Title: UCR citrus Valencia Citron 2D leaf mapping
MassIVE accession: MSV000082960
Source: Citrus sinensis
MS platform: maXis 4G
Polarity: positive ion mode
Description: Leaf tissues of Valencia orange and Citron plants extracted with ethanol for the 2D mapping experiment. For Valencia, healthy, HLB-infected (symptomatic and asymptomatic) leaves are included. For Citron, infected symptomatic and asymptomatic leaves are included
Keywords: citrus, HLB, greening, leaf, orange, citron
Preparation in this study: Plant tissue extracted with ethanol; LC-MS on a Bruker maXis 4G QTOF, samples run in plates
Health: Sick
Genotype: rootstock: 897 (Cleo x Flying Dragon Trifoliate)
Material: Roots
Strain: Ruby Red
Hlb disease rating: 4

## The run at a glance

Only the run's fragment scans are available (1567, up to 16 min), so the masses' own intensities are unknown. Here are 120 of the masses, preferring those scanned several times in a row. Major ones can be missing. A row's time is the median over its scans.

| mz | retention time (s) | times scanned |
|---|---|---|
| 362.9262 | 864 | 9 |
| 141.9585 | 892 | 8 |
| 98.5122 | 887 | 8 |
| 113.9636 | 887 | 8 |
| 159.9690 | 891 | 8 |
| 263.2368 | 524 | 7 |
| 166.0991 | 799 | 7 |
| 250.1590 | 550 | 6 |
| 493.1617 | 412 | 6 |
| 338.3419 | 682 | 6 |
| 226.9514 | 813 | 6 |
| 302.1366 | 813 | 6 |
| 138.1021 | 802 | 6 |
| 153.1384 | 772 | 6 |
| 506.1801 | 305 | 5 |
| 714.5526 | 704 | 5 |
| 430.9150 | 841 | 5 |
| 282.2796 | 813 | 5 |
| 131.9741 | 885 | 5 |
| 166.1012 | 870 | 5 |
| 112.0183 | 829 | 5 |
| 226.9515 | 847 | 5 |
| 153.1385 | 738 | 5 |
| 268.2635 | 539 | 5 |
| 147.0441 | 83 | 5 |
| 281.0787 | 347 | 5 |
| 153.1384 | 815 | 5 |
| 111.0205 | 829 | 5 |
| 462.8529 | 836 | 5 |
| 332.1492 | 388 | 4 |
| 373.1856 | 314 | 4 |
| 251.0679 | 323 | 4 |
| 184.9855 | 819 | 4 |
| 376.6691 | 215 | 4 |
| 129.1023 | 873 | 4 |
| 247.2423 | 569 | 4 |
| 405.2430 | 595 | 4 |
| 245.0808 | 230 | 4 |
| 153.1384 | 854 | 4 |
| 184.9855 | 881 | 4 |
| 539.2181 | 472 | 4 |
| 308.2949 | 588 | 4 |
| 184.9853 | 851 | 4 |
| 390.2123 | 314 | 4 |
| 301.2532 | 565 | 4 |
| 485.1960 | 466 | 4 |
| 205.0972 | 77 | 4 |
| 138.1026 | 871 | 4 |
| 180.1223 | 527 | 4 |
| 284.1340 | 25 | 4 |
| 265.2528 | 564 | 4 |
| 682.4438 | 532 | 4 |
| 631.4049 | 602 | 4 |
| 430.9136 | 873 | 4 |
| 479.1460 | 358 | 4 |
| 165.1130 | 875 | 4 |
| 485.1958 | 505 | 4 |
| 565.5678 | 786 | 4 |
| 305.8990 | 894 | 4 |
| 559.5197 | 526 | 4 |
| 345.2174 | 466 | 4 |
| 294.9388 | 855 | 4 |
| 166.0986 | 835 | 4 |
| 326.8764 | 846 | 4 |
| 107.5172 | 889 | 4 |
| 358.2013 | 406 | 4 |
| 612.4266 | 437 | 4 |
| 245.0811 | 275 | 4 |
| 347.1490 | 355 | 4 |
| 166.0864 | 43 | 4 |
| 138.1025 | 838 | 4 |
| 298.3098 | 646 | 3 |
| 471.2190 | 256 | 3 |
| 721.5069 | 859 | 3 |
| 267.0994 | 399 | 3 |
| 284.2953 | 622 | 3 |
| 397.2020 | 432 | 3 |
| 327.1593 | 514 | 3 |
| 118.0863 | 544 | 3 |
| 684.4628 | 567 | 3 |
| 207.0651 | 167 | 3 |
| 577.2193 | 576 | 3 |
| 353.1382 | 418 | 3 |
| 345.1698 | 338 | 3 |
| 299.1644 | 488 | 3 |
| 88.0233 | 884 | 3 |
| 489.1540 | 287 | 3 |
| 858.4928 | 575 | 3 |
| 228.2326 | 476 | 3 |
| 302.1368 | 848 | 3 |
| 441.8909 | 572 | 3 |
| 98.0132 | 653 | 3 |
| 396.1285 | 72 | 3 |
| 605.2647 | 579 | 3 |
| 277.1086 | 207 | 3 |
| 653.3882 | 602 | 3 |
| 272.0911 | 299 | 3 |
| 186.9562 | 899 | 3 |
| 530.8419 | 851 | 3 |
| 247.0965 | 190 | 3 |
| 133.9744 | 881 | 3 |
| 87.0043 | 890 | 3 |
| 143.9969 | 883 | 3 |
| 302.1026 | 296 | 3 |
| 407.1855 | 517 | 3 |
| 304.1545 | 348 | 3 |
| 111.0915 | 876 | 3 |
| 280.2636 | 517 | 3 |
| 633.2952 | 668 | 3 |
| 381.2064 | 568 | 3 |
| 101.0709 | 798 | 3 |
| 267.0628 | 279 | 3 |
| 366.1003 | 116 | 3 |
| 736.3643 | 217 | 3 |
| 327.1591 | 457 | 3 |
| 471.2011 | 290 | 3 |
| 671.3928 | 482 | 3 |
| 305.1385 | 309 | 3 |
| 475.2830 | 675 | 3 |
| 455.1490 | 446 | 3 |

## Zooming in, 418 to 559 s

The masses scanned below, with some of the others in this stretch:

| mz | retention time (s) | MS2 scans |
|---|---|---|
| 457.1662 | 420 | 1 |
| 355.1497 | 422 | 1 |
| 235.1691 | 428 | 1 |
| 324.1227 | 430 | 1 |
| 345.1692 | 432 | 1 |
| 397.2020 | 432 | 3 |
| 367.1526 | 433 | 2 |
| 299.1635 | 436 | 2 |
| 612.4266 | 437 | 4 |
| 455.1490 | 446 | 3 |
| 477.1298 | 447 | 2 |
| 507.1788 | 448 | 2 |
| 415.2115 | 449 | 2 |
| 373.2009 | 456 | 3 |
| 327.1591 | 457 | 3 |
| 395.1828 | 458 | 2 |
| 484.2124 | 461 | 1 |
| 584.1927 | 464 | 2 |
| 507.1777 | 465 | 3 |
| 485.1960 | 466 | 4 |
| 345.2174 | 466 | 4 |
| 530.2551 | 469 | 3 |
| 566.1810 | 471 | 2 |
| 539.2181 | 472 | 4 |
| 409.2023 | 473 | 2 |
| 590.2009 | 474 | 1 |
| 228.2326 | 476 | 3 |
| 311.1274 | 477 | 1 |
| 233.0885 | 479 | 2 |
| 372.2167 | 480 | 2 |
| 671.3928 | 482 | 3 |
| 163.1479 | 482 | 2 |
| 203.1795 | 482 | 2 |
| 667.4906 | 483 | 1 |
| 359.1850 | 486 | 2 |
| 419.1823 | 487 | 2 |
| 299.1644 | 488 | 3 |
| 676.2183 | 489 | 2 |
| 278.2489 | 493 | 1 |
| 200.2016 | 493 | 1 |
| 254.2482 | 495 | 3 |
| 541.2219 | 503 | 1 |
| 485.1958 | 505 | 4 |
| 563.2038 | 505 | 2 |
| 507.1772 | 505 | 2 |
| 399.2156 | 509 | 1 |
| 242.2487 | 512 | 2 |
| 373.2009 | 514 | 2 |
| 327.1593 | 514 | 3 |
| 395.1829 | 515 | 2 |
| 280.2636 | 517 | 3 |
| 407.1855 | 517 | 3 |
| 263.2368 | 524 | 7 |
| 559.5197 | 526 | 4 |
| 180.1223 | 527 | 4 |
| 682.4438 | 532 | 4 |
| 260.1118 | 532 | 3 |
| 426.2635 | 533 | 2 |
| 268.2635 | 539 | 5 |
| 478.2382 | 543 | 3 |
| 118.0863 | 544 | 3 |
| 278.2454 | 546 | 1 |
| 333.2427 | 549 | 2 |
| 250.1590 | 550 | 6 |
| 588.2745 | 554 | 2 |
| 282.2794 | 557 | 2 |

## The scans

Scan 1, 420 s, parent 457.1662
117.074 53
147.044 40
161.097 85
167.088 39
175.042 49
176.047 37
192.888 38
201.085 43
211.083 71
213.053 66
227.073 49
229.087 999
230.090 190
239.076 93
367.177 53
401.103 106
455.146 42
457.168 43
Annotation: Possibly a dimer of the ion at 229.087. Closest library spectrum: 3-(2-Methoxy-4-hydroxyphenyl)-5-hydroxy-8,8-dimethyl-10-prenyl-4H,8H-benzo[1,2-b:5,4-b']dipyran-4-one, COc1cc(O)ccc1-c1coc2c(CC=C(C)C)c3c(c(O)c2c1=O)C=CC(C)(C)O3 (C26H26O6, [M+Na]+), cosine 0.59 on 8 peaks; too weak to name it. Losses from the precursor: C4H8 to 401.103.

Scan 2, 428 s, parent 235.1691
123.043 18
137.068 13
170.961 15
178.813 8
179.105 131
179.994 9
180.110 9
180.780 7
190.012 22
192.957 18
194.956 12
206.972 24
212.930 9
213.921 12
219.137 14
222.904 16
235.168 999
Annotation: Assigned ions: 219.137 C14H19O2+, 179.105 C11H15O2+, 123.043 C7H7O2+. Likely formula C15H22O2 ([M+H]+, ion C15H23O2+). Estimated probability 0.94.

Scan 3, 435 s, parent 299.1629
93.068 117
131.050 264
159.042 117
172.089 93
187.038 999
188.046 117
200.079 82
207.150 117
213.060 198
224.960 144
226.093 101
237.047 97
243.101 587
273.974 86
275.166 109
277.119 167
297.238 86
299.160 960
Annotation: Formula candidates: C19H23O3+, score 0.64. The first would be C19H22O3 as [M+H]+. Losses from the precursor: C4H8 to 243.101.

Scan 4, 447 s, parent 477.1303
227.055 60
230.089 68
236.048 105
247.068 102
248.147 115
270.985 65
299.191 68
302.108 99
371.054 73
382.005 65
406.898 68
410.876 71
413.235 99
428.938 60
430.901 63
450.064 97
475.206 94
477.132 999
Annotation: Tentative composition C28H22NaO6+. This ion alone may not settle the call.

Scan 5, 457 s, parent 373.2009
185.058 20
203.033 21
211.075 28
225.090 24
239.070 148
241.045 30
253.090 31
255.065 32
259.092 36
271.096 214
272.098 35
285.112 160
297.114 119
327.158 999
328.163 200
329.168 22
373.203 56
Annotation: Likely formula C22H28O5 ([M+H]+, ion C22H29O5+). Estimated probability 0.99.

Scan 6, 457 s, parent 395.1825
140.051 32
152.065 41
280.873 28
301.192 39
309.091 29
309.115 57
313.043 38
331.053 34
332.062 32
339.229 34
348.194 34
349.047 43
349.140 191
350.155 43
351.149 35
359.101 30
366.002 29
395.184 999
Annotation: Comes out with scan 5, and the two masses fit one molecule, C22H28O5, as [M+H]+ there and [M+Na]+ here. So this ion is probably C22H28NaO5+.

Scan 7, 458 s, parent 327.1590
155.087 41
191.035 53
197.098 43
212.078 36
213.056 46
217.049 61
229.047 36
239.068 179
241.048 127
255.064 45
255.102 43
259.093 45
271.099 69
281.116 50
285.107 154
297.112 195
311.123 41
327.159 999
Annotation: Likely formula C20H22O4 ([M+H]+, ion C20H23O4+). Estimated probability 0.93.
Ranked candidates for C20H22O4 [M+H]+:
- Dentatin, C=CC(C)(C)c1c2c(c(OC)c3ccc(=O)oc13)C=CC(C)(C)O2, p=8%
- C=CC(C)(C)c1c(OC)c2c(c3ccc(=O)oc13)OC(C)(C)C=C2, p=8%
- something else, p=84%

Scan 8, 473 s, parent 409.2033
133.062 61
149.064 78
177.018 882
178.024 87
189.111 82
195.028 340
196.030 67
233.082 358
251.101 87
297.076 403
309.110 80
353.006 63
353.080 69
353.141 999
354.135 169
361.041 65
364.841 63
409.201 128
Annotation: Tentative composition C25H29O5+. This scan alone may not settle the call. Estimated probability 0.87.

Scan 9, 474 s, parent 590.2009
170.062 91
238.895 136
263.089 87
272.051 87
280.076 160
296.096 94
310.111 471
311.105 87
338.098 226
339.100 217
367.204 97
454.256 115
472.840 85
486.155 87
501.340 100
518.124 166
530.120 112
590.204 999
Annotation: Formula candidates: C32H32NO10+, score 0.18.

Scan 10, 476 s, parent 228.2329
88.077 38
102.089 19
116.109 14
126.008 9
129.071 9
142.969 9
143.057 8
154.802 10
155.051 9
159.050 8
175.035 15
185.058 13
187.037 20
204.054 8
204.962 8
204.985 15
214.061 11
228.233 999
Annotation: Tentative composition C14H30NO+. This scan alone may not settle the call.

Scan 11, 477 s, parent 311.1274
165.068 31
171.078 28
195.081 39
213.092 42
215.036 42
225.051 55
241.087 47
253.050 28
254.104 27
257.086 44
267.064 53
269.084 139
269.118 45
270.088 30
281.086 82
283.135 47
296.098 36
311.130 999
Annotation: Tentative composition C19H19O4+.

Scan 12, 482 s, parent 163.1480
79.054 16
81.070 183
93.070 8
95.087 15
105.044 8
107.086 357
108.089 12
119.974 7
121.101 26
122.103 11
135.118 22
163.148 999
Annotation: Ion formula C12H19+; adduct and structure open. Estimated probability 1.00.

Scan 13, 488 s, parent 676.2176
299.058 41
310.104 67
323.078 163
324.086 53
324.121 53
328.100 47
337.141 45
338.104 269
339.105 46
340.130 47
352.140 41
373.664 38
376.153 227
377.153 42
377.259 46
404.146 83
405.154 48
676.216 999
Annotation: Formula candidates: C39H34NO10+, score 0.13.

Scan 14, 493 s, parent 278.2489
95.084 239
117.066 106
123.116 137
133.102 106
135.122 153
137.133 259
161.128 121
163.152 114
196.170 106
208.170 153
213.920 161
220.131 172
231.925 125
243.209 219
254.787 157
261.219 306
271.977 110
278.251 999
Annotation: Formula candidates: C18H32NO+, score 0.62. The first would be C18H31NO as [M+H]+. Assuming C18H32NO+: assigned ions: 261.219 C18H29O+, 243.209 C18H27+, 208.170 C13H22NO+, 137.133 C10H17+, 123.116 C9H15+, 95.084 C7H11+.

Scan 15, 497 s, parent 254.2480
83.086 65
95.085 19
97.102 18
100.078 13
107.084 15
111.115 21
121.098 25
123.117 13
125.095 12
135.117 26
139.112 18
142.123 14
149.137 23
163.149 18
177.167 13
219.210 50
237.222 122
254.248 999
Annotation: Fragment formulas: 237.222 C16H29O+, 83.086 C6H11+. Tentatively the lipid FA 16:1 amide (C16H31NO, [M+H]+). Estimated probability 0.54.

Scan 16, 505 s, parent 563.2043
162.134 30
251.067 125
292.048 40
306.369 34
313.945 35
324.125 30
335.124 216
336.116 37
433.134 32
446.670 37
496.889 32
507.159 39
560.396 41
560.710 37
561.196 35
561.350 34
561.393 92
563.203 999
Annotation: Ion formula C33H32NaO7+; adduct and structure open. This ion alone may not settle the call.

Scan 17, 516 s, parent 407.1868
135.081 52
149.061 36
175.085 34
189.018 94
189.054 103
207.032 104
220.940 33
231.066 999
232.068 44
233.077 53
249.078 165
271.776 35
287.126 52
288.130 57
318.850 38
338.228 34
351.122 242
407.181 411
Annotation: Likely formula C25H26O5 ([M+H]+, ion C25H27O5+). This scan alone may not settle the call. Estimated probability 0.78.
Ranked candidates for C25H26O5 [M+H]+:
- Erythrisenegalone, CC(C)=CCc1c(O)c2c(c3c1OC(C)(C)C=C3)OC(c1ccc(O)cc1)CC2=O, p=6%
- Xanthohumol E, CC(C)=CCc1c(O)c2c(c(C(=O)C=Cc3ccc(O)cc3)c1O)OC(C)(C)C=C2, p=4%
- CC(C)=CCc1c(O)c(C(=O)C=Cc2ccc(O)cc2)c(O)c2c1OC(C)(C)C=C2, p=3%
- something else, p=87%

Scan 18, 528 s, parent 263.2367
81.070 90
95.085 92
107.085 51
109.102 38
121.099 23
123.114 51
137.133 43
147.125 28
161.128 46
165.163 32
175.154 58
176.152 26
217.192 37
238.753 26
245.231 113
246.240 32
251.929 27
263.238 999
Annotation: Ion formula C18H31O+; adduct and structure open.

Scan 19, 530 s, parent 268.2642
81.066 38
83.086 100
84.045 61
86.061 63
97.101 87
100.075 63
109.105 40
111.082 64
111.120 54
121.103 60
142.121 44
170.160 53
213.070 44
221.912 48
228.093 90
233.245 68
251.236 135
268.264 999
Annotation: Peaks explained: 251.236 C17H31O+, 97.101 C7H13+, 83.086 C6H11+. Tentative composition C17H34NO+.

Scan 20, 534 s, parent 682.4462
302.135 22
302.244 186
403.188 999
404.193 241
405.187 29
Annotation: Formula candidates: C37H65NO8P+, score 0.24.

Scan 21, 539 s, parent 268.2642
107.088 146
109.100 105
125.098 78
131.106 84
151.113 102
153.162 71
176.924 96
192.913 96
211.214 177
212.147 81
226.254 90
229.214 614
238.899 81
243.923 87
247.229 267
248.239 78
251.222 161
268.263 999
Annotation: Tentative composition C17H34NO+. This scan alone may not settle the call.

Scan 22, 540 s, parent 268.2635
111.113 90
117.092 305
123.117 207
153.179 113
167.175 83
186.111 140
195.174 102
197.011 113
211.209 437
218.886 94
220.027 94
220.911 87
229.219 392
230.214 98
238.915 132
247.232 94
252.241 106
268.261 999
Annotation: Tentative composition C17H34NO+. This scan alone may not settle the call. Much of the strong signal is not assigned to this ion.

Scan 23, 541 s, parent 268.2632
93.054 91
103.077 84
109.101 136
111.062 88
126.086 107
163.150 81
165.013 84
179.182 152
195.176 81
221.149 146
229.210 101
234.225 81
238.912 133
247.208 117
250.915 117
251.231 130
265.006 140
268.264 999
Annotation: Tentative composition C17H34NO+. This scan alone may not settle the call. Much of the strong signal is not assigned to this ion.

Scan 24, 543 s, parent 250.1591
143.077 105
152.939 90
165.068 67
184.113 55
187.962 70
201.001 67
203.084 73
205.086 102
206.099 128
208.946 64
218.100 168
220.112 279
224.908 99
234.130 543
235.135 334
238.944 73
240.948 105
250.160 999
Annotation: Tentative composition C18H20N+.

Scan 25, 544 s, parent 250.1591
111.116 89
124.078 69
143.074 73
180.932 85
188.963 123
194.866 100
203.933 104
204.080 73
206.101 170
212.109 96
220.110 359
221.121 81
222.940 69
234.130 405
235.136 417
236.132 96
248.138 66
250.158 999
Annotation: Assigned ions: 234.130 C17H16N+, 220.110 C16H14N+, 111.116 C8H15+. Likely formula C18H19N ([M+H]+, ion C18H20N+).

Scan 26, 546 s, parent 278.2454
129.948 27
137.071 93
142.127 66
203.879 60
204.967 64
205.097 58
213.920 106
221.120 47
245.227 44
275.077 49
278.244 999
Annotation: Tentative composition C16H33NNaO+. This ion alone may not settle the call.

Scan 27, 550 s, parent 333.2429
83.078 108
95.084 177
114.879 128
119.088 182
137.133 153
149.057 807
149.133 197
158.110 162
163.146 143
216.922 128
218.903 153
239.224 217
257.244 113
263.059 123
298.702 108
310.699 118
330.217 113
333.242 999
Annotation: Tentative composition C21H33O3+. Much of the strong signal is not assigned to this ion.

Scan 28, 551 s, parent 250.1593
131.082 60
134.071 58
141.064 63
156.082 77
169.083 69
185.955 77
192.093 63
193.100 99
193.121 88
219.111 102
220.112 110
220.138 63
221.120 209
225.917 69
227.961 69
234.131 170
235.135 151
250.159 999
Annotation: Likely formula C18H19N ([M+H]+, ion C18H20N+).

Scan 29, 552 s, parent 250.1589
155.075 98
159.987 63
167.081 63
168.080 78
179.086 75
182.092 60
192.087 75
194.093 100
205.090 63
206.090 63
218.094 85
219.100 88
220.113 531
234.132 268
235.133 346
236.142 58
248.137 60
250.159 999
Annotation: Ion formula C18H20N+; adduct and structure open. This scan alone may not settle the call.

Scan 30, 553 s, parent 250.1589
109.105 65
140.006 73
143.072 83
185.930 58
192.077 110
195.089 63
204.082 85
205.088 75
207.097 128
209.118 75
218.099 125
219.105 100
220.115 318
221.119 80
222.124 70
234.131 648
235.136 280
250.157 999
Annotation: Ion formula C18H20N+; adduct and structure open. This scan alone may not settle the call.

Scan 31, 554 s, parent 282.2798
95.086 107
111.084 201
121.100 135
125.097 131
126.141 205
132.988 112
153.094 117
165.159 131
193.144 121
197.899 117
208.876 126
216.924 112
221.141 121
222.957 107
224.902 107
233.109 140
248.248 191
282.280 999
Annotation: Tentative composition C18H36NO+.

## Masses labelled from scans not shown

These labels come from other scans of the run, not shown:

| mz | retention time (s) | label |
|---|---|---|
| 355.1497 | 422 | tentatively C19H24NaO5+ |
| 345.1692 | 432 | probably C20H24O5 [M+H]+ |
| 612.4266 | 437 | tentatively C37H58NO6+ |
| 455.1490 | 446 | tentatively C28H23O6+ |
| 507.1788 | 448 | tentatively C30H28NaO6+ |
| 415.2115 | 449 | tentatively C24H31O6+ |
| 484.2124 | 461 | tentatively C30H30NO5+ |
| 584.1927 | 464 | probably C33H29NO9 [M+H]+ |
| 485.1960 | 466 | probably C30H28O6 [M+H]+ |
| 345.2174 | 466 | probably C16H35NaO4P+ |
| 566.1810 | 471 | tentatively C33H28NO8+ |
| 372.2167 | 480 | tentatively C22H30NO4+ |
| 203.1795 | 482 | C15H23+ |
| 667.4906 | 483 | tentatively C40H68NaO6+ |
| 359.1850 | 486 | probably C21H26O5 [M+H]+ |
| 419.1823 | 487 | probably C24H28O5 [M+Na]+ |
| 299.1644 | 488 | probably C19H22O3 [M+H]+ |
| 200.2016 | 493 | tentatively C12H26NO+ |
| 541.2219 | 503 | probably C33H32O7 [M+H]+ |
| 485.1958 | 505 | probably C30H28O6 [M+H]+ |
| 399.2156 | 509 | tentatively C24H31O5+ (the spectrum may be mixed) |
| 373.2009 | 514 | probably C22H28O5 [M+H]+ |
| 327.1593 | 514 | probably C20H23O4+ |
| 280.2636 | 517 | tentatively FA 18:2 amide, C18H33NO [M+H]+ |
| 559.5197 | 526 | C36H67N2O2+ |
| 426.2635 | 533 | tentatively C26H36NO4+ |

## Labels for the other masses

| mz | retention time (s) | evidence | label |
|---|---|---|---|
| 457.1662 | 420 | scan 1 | unknown |
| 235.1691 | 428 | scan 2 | probably C15H22O2 [M+H]+ |
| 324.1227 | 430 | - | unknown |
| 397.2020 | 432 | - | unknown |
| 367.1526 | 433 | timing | probably [M+Na]+ of the molecule that gives 345.1692 (C20H24O5) |
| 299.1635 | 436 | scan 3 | unknown |
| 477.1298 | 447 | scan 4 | tentatively C28H22NaO6+ |
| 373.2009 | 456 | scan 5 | probably C22H28O5 [M+H]+ |
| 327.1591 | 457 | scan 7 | probably C20H22O4 [M+H]+ |
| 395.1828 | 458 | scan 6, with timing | probably [M+Na]+ of the molecule that gives 373.2009 (C22H28O5) |
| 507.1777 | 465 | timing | probably [M+Na]+ of the molecule that gives 485.1960 (C30H28O6) |
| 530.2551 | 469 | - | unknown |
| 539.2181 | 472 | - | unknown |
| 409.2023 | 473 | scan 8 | tentatively C25H29O5+ |
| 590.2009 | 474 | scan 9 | unknown |
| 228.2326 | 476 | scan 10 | tentatively C14H30NO+ |
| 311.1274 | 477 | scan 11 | tentatively C19H19O4+ |
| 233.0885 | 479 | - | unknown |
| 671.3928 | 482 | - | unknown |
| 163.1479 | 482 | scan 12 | C12H19+ |
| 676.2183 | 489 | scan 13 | unknown |
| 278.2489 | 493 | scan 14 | unknown |
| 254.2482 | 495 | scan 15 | tentatively FA 16:1 amide, C16H31NO [M+H]+ |
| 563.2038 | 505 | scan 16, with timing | probably [M+Na]+ of the molecule that gives 541.2219 (C33H32O7) |
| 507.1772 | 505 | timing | probably [M+Na]+ of the molecule that gives 485.1958 (C30H28O6) |
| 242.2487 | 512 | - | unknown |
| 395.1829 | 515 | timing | probably [M+Na]+ of the molecule that gives 373.2009 (C22H28O5) |
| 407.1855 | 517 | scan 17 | probably C25H26O5 [M+H]+ |
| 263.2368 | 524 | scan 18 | probably C18H31O+ |
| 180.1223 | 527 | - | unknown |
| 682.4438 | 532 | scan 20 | unknown |
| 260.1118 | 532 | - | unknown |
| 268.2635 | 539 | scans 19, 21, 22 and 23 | tentatively C17H34NO+ |
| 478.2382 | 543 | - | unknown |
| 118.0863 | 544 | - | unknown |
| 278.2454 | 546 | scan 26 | tentatively C16H33NNaO+ |
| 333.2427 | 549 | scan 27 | tentatively C21H33O3+ (the spectrum may be mixed) |
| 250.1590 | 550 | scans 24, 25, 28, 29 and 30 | probably C18H19N [M+H]+ |
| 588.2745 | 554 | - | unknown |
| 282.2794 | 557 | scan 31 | tentatively C18H36NO+ |

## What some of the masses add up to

- At 432 s, 2 masses probably come from one molecule, C20H24O5: 345.1692 [M+H]+ and 367.1526 [M+Na]+.
- At 456 s, 2 masses probably come from one molecule, C22H28O5: 373.2009 [M+H]+ and 395.1828 [M+Na]+.
- At 466 s, 2 masses probably come from one molecule, C30H28O6: 485.1960 [M+H]+ and 507.1777 [M+Na]+.
- At 503 s, 2 masses probably come from one molecule, C33H32O7: 541.2219 [M+H]+ and 563.2038 [M+Na]+.
- At 505 s, 2 masses probably come from one molecule, C30H28O6: 485.1958 [M+H]+ and 507.1772 [M+Na]+.
- At 514 s, 2 masses probably come from one molecule, C22H28O5: 373.2009 [M+H]+ and 395.1829 [M+Na]+.